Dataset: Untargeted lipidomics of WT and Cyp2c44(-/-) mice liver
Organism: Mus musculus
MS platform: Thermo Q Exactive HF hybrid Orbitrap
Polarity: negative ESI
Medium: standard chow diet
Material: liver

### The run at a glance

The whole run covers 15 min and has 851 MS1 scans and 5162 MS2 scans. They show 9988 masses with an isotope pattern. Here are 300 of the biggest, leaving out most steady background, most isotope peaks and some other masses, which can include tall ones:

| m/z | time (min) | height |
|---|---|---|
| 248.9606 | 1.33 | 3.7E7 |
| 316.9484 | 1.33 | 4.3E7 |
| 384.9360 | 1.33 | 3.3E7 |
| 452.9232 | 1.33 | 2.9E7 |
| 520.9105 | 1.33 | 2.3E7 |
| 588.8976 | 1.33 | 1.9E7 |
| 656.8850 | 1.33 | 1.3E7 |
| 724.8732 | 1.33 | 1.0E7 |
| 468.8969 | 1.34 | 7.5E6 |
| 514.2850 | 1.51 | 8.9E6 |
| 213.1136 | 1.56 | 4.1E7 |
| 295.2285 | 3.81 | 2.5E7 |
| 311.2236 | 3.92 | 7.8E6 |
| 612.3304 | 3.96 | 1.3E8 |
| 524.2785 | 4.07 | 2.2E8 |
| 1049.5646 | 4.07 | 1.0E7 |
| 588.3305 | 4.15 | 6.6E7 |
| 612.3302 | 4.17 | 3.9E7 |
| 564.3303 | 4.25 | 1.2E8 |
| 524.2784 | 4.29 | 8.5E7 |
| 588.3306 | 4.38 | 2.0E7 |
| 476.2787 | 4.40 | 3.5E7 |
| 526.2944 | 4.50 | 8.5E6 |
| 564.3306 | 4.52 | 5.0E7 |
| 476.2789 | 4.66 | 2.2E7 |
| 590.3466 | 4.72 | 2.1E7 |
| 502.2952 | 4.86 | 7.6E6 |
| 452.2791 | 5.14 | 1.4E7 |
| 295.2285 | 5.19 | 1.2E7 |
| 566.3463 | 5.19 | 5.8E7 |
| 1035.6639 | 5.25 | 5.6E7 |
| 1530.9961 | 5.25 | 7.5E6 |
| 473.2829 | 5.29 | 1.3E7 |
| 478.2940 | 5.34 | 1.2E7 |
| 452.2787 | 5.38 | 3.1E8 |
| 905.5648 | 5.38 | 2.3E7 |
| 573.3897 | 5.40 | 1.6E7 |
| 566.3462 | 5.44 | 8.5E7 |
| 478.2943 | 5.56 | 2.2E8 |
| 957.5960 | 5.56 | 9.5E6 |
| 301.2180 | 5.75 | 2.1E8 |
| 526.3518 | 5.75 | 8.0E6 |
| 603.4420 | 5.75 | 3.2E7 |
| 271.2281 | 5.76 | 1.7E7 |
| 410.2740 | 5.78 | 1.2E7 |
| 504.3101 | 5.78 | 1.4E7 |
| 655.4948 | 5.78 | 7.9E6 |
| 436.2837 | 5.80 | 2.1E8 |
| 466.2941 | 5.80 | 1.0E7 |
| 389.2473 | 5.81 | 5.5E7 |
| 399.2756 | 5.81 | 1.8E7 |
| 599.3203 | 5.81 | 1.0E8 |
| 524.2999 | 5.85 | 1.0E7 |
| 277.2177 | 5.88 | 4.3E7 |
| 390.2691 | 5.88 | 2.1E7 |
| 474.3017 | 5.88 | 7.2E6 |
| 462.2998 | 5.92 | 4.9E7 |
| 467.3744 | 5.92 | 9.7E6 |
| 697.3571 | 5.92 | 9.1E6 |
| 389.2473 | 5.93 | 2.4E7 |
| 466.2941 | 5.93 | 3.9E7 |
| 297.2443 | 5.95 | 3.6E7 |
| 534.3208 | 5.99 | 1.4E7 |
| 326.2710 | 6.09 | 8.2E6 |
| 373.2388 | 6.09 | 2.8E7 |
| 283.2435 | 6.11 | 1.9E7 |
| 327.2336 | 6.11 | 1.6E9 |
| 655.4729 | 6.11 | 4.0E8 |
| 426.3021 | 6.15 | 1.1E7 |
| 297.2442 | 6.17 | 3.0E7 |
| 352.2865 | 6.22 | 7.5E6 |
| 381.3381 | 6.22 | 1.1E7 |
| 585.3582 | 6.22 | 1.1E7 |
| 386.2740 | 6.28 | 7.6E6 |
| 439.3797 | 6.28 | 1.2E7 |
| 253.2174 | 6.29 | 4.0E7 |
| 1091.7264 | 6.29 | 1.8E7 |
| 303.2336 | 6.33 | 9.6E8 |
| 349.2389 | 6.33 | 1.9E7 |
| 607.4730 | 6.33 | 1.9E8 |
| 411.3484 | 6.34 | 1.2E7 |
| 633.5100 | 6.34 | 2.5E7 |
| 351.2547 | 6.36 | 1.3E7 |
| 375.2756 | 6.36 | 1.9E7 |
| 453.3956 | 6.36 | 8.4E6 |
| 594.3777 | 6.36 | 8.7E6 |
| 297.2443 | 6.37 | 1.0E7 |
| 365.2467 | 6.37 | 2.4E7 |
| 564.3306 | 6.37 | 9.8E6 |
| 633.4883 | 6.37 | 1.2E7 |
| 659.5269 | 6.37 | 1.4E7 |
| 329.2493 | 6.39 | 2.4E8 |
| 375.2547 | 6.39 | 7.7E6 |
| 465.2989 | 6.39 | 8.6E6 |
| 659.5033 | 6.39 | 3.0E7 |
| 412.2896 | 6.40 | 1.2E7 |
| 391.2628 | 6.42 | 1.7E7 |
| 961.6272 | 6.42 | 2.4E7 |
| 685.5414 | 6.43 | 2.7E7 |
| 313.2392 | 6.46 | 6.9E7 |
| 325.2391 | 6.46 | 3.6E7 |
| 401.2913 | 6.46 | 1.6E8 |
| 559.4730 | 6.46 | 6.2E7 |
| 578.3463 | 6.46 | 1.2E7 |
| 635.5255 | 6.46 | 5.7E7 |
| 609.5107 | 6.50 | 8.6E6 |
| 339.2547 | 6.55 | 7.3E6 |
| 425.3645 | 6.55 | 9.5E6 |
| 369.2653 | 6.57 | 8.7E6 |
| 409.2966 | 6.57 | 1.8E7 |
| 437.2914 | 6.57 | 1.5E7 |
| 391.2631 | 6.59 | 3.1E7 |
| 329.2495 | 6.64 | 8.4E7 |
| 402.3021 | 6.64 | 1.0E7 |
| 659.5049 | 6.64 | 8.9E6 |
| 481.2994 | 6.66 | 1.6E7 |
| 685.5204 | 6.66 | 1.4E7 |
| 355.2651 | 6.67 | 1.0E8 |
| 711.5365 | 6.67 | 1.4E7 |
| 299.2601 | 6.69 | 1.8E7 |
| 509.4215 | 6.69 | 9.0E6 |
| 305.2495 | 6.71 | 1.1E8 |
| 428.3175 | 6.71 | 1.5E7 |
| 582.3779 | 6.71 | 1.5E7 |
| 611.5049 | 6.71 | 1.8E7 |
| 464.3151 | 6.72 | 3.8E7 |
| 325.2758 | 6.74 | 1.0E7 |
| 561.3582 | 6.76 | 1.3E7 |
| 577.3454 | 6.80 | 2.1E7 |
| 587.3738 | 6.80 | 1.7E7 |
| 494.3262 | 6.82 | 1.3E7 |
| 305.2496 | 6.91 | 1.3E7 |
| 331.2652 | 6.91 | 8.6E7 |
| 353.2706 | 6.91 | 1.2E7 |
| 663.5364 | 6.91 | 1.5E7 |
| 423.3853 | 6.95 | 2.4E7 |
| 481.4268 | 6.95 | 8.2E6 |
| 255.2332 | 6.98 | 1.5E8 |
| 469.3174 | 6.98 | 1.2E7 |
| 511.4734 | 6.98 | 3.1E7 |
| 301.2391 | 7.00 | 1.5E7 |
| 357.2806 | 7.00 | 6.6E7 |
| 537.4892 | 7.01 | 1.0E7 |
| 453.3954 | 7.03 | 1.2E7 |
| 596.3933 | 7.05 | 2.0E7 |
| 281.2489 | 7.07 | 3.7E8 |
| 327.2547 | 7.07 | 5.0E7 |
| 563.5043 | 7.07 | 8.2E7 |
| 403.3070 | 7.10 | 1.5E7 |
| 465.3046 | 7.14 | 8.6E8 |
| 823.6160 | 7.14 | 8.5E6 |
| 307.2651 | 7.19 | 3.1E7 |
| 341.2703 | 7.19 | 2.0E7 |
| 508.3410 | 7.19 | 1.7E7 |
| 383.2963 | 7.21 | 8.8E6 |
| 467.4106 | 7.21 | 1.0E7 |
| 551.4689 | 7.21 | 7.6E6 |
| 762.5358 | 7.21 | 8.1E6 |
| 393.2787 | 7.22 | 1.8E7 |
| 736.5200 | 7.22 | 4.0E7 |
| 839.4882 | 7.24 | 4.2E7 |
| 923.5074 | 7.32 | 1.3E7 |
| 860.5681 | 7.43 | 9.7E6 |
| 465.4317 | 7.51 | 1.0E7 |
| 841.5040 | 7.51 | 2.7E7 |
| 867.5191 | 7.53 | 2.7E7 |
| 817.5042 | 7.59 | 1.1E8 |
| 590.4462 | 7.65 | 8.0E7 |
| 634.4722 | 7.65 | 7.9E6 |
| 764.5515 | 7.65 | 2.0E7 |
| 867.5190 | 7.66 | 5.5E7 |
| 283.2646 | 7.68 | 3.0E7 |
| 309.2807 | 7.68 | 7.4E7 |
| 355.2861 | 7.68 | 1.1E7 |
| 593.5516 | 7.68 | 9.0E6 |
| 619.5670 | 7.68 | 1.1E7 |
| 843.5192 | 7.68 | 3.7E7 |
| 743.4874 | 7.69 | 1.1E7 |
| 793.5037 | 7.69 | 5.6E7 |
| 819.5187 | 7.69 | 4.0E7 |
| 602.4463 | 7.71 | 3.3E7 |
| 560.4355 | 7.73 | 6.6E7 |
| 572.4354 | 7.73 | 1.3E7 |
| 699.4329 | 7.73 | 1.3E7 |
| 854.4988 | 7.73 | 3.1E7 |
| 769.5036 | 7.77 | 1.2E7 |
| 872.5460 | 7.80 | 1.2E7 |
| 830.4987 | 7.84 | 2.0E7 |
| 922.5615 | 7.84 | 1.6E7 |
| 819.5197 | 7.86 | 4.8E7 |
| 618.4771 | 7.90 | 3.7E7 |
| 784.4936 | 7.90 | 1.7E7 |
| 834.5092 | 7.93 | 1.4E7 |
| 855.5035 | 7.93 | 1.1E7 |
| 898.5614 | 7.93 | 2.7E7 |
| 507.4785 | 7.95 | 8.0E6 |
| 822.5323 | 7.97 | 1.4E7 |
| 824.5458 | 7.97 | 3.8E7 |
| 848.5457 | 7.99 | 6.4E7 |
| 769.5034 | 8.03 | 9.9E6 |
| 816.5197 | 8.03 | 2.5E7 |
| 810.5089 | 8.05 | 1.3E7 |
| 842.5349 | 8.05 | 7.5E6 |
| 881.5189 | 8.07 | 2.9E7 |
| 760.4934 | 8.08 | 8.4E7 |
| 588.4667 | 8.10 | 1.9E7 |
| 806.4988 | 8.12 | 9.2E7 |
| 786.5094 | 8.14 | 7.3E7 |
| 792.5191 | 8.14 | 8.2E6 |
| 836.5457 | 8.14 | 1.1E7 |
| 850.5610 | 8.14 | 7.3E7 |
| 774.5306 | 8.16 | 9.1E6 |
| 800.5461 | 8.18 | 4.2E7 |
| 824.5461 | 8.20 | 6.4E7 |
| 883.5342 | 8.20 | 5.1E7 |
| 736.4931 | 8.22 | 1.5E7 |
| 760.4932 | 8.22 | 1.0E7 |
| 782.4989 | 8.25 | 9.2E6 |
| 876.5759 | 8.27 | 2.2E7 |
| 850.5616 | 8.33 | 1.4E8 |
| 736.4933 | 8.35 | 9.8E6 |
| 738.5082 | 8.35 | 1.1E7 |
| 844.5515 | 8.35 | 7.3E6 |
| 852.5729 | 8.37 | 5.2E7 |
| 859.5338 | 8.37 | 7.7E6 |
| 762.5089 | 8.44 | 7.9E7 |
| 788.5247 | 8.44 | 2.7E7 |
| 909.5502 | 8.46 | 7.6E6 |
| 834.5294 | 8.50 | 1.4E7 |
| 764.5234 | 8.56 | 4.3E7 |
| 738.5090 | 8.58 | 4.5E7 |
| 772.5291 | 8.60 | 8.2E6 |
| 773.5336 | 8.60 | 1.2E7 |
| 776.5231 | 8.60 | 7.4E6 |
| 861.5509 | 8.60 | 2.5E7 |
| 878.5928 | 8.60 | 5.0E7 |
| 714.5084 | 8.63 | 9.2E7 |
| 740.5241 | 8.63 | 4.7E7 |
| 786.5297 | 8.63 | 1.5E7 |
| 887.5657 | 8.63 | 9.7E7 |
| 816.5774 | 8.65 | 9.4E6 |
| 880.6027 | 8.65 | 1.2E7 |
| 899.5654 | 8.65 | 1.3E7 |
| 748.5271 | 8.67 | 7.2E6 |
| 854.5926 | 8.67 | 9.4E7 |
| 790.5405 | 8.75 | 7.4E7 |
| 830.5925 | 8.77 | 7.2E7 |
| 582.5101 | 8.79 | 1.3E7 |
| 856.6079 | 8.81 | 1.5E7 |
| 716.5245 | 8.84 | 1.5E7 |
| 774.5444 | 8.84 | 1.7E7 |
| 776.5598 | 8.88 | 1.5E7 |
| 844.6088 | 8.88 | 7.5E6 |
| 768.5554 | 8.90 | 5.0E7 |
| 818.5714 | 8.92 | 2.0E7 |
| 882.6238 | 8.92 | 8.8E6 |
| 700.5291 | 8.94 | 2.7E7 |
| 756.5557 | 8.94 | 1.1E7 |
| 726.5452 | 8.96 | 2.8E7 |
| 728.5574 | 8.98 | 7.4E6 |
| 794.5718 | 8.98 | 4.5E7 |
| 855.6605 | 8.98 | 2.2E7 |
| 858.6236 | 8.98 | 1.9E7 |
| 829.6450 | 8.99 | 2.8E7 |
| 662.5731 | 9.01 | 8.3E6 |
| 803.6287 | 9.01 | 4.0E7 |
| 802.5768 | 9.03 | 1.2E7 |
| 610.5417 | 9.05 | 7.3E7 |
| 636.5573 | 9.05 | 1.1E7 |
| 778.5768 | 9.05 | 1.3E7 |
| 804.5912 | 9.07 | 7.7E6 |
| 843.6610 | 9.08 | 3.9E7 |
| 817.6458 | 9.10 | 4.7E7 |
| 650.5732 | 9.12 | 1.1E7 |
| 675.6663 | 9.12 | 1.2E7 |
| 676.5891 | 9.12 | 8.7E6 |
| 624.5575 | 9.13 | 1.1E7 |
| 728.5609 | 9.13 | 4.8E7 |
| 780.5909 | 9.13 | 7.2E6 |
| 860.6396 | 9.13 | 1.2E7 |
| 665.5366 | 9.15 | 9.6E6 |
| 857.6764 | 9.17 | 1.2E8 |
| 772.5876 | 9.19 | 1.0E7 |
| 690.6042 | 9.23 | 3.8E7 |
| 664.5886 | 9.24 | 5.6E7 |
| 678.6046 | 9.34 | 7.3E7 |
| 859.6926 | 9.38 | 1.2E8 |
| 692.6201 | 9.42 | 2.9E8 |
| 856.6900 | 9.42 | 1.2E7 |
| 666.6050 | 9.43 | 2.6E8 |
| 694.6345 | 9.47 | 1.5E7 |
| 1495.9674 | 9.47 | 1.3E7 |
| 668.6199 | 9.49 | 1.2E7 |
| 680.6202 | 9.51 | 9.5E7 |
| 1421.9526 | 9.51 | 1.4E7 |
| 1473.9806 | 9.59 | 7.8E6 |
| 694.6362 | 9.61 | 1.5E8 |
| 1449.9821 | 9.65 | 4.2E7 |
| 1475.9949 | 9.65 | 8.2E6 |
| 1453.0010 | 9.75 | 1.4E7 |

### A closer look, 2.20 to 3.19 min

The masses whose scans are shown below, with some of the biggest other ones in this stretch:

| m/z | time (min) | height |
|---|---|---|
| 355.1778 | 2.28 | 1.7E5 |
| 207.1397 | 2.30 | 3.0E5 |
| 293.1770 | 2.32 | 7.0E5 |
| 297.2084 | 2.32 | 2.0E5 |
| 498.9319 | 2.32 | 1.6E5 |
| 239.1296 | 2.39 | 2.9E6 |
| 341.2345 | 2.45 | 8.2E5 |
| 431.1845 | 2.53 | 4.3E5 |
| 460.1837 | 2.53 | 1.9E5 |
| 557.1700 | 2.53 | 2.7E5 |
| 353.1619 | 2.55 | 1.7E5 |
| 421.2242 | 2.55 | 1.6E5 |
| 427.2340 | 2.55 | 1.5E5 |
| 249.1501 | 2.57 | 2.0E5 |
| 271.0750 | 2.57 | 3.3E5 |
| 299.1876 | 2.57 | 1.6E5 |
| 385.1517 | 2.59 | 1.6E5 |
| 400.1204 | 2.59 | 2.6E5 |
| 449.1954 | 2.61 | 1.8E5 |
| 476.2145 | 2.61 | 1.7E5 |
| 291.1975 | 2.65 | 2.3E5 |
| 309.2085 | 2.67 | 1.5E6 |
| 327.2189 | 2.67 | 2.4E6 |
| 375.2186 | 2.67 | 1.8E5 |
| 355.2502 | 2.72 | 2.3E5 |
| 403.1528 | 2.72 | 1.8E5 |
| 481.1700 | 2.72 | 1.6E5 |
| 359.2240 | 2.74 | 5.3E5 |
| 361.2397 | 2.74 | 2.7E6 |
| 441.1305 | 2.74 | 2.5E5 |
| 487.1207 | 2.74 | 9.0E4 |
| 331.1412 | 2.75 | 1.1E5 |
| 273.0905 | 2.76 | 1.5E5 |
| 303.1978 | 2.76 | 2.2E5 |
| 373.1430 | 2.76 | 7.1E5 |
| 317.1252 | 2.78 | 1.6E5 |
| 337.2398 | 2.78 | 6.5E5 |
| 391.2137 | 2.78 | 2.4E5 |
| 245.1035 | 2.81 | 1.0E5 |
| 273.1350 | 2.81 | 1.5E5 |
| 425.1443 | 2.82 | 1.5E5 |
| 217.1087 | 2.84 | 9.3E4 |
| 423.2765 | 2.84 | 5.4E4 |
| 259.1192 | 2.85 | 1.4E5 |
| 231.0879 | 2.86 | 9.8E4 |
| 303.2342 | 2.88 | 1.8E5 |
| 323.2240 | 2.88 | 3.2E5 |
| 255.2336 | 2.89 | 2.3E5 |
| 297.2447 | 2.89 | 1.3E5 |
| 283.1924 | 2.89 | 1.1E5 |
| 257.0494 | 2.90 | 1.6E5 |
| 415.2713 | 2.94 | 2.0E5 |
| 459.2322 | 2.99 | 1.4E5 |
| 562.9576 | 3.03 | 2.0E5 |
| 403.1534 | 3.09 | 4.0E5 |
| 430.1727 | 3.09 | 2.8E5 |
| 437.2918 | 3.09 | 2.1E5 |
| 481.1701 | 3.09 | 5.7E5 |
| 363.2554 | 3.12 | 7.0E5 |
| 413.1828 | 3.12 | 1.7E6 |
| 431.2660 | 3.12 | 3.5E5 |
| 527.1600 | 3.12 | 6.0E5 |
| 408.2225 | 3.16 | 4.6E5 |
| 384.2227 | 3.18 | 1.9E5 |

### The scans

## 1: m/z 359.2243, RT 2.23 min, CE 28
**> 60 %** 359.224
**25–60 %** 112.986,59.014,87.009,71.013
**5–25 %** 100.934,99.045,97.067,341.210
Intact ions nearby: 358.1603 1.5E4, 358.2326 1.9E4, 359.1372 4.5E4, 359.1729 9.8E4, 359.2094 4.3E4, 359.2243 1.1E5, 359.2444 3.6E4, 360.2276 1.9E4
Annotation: Best ion formula, uncertain: C22H31O4-. A better scan would help confirm this. The spectrum may be mixed.
Assigned peaks: 59.014: C2H3O2-; 71.013: C3H3O2-; 87.009: C3H3O3-; 97.067: C6H9O-; 99.045: C5H7O2-; 359.224: C22H31O4- (precursor)

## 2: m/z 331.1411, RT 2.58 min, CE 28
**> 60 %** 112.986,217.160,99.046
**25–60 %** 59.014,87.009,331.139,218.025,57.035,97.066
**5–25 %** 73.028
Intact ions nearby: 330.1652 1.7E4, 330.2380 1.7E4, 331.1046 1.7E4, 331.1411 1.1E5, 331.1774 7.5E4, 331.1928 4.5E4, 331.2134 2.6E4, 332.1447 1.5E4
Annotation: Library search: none. No confident formula. Low-mass fragments fit 99.046 C5H7O2-, 97.066 C6H9O-, 87.009 C3H3O3-, 59.014 C2H3O2-, 57.035 C3H5O-. The spectrum may be mixed.

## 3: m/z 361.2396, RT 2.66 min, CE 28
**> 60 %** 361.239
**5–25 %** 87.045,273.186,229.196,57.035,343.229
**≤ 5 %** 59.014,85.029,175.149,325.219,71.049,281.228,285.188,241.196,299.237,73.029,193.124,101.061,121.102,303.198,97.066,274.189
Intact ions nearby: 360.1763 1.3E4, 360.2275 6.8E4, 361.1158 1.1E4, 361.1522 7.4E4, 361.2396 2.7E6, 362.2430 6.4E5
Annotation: C22H34O4, seen as [M-H]-: FA 22:5;O2. (fatty acid).
Assigned peaks: 57.035: C3H5O-; 59.014: C2H3O2-; 73.029: C3H5O2-; 85.029: C4H5O2-; 87.045: C4H7O2-; 97.066: C6H9O-; 101.061: C5H9O2-; 121.102: C9H13-; 175.149: C13H19-; 229.196: C17H25-; 241.196: C18H25-; 273.186: C18H25O2-; 281.228: C21H29-; 303.198: C19H27O3-; 325.219: C22H29O2-; 343.229: C22H31O3-; 361.239: C22H33O4- (precursor)

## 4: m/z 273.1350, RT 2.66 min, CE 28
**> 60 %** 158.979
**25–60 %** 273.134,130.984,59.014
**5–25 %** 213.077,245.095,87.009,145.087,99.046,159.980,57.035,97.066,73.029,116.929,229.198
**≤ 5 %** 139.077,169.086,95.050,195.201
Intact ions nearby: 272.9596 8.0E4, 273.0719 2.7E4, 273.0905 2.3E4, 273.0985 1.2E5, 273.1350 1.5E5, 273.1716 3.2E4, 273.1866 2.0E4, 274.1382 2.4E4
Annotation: Ion formula C13H21O6-; adduct and structure open. Another ion of the same compound would help confirm this. Much of the strong signal is not assigned to this ion. The spectrum may be mixed.

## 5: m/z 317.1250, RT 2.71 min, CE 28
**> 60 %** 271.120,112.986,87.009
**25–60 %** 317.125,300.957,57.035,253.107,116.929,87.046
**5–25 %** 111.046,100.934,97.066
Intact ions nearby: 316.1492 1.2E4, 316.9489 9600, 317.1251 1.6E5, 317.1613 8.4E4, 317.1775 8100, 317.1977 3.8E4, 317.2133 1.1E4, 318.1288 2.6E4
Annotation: Best ion formula, uncertain: C14H21O8-. The spectrum may be mixed.
Assigned peaks: 57.035: C3H5O-; 87.009: C3H3O3-; 87.046: C4H7O2-; 97.066: C6H9O-; 111.046: C6H7O2-; 271.120: C13H19O6-; 317.125: C14H21O8- (precursor)

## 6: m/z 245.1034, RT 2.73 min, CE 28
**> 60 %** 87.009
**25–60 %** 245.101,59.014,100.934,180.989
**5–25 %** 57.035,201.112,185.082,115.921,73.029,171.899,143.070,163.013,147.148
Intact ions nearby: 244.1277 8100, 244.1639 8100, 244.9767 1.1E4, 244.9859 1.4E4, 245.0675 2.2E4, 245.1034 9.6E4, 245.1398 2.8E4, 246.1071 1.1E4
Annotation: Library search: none. Formula candidates: C11H17O6- 0.57. Top candidate: [M-H]- of C11H18O6. If C11H17O6-: fragments: 185.082 C9H13O4-, 87.009 C3H3O3-, 59.014 C2H3O2-, 57.035 C3H5O-. Mass differences fit C2H4O2 to 185.082.

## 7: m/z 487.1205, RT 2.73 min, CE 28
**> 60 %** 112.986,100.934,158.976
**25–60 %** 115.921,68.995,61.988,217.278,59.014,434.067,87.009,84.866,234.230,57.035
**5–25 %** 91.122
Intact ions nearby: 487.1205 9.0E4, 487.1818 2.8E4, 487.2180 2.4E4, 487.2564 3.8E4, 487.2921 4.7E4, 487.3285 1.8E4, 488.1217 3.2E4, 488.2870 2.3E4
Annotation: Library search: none. No confident formula. Low-mass fragments fit 87.009 C3H3O3-, 59.014 C2H3O2-, 57.035 C3H5O-. The spectrum may be mixed.

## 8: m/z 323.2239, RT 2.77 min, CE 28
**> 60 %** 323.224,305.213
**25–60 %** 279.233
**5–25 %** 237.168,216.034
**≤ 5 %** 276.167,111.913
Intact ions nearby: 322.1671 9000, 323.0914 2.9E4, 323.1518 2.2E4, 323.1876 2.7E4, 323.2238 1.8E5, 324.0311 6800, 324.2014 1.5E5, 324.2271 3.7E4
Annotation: Best ion formula, uncertain: C19H31O4-.
Assigned peaks: 279.233: C18H31O2-; 305.213: C19H29O3-; 323.224: C19H31O4- (precursor)

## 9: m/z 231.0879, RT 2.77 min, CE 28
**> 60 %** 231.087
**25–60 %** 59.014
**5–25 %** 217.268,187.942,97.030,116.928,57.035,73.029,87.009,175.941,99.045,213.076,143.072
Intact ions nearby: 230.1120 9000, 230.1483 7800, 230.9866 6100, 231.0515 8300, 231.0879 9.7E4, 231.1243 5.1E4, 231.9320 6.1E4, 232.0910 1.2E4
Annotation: Ion formula C10H15O6-; adduct and structure open.
Assigned peaks: 57.035: C3H5O-; 59.014: C2H3O2-; 87.009: C3H3O3-; 97.030: C5H5O2-; 99.045: C5H7O2-; 143.072: C7H11O3-; 213.076: C10H13O5-; 231.087: C10H15O6- (precursor)

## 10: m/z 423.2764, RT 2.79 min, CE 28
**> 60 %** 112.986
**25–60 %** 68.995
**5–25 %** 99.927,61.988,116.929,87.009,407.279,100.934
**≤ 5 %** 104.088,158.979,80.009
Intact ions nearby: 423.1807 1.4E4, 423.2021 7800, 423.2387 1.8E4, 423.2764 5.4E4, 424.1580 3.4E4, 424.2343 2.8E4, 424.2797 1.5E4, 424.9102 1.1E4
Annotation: Best ion formula, uncertain: C24H39O6-. Much of the strong signal is not assigned to this ion. The spectrum may be mixed.

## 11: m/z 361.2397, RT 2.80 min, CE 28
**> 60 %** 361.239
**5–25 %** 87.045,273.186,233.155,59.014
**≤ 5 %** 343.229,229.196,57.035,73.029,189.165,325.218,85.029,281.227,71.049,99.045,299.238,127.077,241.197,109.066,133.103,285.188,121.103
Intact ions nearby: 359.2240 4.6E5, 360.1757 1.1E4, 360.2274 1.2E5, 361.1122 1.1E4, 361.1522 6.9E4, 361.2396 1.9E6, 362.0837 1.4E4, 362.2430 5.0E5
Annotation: [M-H]- of C22H34O4. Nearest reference: FA 22:5;O2; the fit is partial. Compound class: fatty acid.
Assigned peaks: 57.035: C3H5O-; 59.014: C2H3O2-; 71.049: C4H7O-; 85.029: C4H5O2-; 87.045: C4H7O2-; 121.103: C9H13-; 133.103: C10H13-; 189.165: C14H21-; 229.196: C17H25-; 241.197: C18H25-; 273.186: C18H25O2-; 285.188: C19H25O2-; 299.238: C21H31O-; 325.218: C22H29O2-; 343.229: C22H31O3-; 361.239: C22H33O4- (precursor)

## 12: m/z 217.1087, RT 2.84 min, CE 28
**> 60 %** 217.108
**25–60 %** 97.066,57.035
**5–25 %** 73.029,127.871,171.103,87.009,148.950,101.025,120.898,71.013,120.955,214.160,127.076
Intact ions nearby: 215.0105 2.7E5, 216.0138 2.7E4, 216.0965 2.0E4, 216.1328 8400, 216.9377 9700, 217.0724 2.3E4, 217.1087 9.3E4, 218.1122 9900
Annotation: Ion formula C10H17O5-; adduct and structure open.
Assigned peaks: 57.035: C3H5O-; 71.013: C3H3O2-; 73.029: C3H5O2-; 87.009: C3H3O3-; 97.066: C6H9O-; 101.025: C4H5O3-; 127.076: C7H11O2-; 171.103: C9H15O3-; 217.108: C10H17O5- (precursor)

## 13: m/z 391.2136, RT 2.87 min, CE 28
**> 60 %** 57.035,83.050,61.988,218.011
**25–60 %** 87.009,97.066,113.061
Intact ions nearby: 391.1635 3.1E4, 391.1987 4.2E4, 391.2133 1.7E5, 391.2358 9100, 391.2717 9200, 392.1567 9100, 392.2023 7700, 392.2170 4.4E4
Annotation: Best ion formula, uncertain: C22H31O6-.
Assigned peaks: 57.035: C3H5O-; 83.050: C5H7O-; 87.009: C3H3O3-; 97.066: C6H9O-; 113.061: C6H9O2-

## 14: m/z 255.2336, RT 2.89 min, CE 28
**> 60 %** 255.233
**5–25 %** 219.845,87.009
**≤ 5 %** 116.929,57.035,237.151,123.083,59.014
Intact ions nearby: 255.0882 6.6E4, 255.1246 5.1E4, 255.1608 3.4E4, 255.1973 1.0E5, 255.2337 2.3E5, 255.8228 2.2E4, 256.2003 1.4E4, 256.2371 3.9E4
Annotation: Ion formula C16H31O2-; adduct and structure open. The spectrum may be mixed.

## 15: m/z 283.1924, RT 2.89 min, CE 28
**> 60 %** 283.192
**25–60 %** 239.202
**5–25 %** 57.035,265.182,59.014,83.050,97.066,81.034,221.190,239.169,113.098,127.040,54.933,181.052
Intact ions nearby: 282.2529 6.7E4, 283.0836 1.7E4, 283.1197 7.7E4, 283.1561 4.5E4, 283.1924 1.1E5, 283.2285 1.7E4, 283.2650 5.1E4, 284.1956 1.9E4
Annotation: Ion C16H27O4-, likely [M-H]- of C16H28O4; structure open. The spectrum may be mixed.
Assigned peaks: 57.035: C3H5O-; 59.014: C2H3O2-; 81.034: C5H5O-; 83.050: C5H7O-; 97.066: C6H9O-; 113.098: C7H13O-; 127.040: C6H7O3-; 239.202: C15H27O2-; 265.182: C16H25O3-; 283.192: C16H27O4- (precursor)

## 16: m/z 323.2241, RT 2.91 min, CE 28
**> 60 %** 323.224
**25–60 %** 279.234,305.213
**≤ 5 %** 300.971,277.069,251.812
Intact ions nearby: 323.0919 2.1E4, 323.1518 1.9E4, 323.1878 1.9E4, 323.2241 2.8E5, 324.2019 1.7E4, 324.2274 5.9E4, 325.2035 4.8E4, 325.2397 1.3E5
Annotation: Ion formula C19H31O4-; adduct and structure open.
Assigned peaks: 279.234: C18H31O2-; 305.213: C19H29O3-; 323.224: C19H31O4- (precursor)

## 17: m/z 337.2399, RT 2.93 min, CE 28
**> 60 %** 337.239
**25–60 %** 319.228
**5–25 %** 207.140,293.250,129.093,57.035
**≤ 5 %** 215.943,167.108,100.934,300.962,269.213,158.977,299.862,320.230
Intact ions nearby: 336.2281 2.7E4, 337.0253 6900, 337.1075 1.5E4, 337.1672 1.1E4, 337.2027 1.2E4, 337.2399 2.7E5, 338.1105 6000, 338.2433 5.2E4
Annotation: Best ion formula, uncertain: C20H33O4-.
Assigned peaks: 57.035: C3H5O-; 129.093: C7H13O2-; 167.108: C10H15O2-; 207.140: C13H19O2-; 269.213: C16H29O3-; 293.250: C19H33O2-; 319.228: C20H31O3-; 337.239: C20H33O4- (precursor)

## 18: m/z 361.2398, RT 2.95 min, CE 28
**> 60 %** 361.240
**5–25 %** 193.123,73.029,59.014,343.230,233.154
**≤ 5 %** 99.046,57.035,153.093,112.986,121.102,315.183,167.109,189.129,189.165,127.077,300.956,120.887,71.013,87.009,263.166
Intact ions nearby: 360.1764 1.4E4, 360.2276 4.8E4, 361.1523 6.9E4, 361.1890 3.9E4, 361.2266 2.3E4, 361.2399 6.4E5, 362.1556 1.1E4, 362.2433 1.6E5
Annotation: A weak lead: FA 22:5;O2, C22H34O4, [M-H]-.
Assigned peaks: 57.035: C3H5O-; 59.014: C2H3O2-; 71.013: C3H3O2-; 73.029: C3H5O2-; 87.009: C3H3O3-; 99.046: C5H7O2-; 121.102: C9H13-; 127.077: C7H11O2-; 153.093: C9H13O2-; 167.109: C10H15O2-; 189.129: C13H17O-; 189.165: C14H21-; 193.123: C12H17O2-; 233.154: C15H21O2-; 263.166: C16H23O3-; 343.230: C22H31O3-; 361.240: C22H33O4- (precursor)

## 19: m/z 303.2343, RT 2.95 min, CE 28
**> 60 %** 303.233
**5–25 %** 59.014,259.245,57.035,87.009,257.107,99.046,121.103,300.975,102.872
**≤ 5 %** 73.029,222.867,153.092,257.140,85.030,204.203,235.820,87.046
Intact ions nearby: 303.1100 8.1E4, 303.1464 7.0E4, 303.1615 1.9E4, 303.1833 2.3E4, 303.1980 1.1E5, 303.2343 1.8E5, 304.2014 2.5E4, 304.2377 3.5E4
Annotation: Ion formula C20H31O2-; adduct and structure open. A better scan would help confirm this. The spectrum may be mixed.

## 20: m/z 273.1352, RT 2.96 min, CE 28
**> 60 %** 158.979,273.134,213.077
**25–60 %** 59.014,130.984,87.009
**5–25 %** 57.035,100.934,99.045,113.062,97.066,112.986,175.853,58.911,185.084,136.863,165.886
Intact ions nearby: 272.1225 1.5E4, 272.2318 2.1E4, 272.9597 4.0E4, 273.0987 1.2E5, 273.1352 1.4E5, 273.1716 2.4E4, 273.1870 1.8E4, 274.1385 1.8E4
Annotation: Best ion formula, uncertain: C13H21O6-. The spectrum may be mixed.
Assigned peaks: 57.035: C3H5O-; 59.014: C2H3O2-; 87.009: C3H3O3-; 97.066: C6H9O-; 99.045: C5H7O2-; 113.062: C6H9O2-; 213.077: C10H13O5-; 273.134: C13H21O6- (precursor)

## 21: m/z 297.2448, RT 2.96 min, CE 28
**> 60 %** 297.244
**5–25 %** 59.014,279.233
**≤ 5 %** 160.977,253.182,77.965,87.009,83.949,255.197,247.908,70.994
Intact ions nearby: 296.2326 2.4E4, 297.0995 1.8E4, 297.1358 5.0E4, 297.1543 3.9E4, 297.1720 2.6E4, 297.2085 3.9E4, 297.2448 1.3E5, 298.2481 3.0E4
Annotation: Ion formula C18H33O3-; adduct and structure open. A better scan would help confirm this. The spectrum may be mixed.
Assigned peaks: 59.014: C2H3O2-; 87.009: C3H3O3-; 253.182: C15H25O3-; 255.197: C15H27O3-; 279.233: C18H31O2-; 297.244: C18H33O3- (precursor)

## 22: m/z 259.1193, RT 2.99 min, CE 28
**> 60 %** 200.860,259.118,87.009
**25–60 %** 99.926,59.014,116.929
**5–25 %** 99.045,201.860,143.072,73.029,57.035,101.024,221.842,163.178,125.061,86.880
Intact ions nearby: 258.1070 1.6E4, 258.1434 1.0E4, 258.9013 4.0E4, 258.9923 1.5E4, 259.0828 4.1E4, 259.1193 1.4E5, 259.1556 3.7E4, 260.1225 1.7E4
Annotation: Ion formula C12H19O6-; adduct and structure open. The spectrum may be mixed.

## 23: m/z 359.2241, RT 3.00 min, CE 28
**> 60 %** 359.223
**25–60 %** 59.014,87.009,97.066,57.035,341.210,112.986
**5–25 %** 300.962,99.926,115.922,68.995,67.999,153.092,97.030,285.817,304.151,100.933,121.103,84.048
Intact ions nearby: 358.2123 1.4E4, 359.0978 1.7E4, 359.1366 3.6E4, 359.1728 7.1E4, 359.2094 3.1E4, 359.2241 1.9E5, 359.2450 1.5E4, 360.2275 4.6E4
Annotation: Best ion formula, uncertain: C22H31O4-.

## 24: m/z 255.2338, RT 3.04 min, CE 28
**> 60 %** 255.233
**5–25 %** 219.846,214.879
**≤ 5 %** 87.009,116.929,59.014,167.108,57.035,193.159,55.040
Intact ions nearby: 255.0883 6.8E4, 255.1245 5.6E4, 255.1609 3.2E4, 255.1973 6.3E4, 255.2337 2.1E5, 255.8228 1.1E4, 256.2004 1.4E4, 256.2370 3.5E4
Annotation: Best ion formula, uncertain: C16H31O2-. A better scan would help confirm this. The spectrum may be mixed.

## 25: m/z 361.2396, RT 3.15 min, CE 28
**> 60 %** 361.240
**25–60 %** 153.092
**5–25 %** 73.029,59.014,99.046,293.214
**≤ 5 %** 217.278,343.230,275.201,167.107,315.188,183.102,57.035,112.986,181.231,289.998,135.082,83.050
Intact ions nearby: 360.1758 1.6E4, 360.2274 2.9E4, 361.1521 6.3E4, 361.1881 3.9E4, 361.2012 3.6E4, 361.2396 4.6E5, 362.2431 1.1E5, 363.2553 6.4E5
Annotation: Ion C22H33O4-, likely [M-H]- of C22H34O4; structure open. Likely class: Fatty Acyls.
Assigned peaks: 57.035: C3H5O-; 59.014: C2H3O2-; 73.029: C3H5O2-; 83.050: C5H7O-; 99.046: C5H7O2-; 135.082: C9H11O-; 153.092: C9H13O2-; 167.107: C10H15O2-; 183.102: C10H15O3-; 275.201: C18H27O2-; 361.240: C22H33O4- (precursor)

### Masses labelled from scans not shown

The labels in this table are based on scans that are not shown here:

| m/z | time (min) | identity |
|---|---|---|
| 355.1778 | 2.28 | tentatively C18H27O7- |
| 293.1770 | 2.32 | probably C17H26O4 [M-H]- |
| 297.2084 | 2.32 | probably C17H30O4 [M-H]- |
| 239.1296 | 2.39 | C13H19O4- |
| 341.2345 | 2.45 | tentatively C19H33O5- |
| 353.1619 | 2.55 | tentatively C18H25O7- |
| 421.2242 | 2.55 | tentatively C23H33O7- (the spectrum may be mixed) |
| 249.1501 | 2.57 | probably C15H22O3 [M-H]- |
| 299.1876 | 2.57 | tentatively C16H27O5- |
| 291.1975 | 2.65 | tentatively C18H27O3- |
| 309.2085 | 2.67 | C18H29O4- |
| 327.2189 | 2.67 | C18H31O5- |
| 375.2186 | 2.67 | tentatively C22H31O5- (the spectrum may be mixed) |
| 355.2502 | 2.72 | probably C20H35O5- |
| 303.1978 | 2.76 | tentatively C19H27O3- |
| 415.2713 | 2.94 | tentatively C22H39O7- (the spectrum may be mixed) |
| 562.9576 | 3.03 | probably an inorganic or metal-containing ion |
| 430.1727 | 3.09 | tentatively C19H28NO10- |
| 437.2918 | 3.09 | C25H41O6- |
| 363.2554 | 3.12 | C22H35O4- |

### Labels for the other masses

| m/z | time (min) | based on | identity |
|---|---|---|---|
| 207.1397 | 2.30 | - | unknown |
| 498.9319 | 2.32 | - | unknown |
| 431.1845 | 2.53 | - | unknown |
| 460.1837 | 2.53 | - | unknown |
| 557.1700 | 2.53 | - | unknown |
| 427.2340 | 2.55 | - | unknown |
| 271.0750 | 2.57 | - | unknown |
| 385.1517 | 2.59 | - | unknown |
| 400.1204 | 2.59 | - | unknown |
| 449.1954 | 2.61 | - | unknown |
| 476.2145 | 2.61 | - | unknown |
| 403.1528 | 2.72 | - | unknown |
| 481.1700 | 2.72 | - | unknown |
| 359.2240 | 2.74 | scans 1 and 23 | tentatively C22H31O4- (the spectrum may be mixed) |
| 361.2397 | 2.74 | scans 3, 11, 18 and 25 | putatively FA 22:5;O2, C22H34O4 [M-H]- |
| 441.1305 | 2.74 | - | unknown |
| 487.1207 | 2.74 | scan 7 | unknown |
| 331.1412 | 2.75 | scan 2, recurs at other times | unknown (perhaps background, or a peak's tail) |
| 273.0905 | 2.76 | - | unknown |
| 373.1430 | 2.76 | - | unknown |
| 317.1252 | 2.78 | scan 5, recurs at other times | tentatively C14H21O8- (the spectrum may be mixed) (perhaps background, or a peak's tail) |
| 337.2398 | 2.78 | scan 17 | tentatively C20H33O4- |
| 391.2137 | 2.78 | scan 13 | tentatively C22H31O6- |
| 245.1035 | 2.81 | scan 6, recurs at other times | unknown (perhaps background, or a peak's tail) |
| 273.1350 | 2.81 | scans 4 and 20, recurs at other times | probably C13H21O6- (the spectrum may be mixed) (perhaps background, or a peak's tail) |
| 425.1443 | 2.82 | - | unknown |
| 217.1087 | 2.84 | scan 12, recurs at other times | C10H17O5- (perhaps background, or a peak's tail) |
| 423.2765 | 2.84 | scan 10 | tentatively C24H39O6- (the spectrum may be mixed) |
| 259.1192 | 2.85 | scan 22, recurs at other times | probably C12H19O6- (the spectrum may be mixed) (perhaps background, or a peak's tail) |
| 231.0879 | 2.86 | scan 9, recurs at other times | C10H15O6- (perhaps background, or a peak's tail) |
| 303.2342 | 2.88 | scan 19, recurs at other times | probably C20H31O2- (the spectrum may be mixed) (perhaps background, or a peak's tail) |
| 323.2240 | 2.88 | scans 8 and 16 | tentatively C19H31O4- |
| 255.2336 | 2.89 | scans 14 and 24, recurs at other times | probably C16H31O2- (the spectrum may be mixed) (perhaps background, or a peak's tail) |
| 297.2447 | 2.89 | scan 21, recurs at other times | probably C18H33O3- (the spectrum may be mixed) (perhaps background, or a peak's tail) |
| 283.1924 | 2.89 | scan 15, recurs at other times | probably C16H28O4 [M-H]- (the spectrum may be mixed) (perhaps background, or a peak's tail) |
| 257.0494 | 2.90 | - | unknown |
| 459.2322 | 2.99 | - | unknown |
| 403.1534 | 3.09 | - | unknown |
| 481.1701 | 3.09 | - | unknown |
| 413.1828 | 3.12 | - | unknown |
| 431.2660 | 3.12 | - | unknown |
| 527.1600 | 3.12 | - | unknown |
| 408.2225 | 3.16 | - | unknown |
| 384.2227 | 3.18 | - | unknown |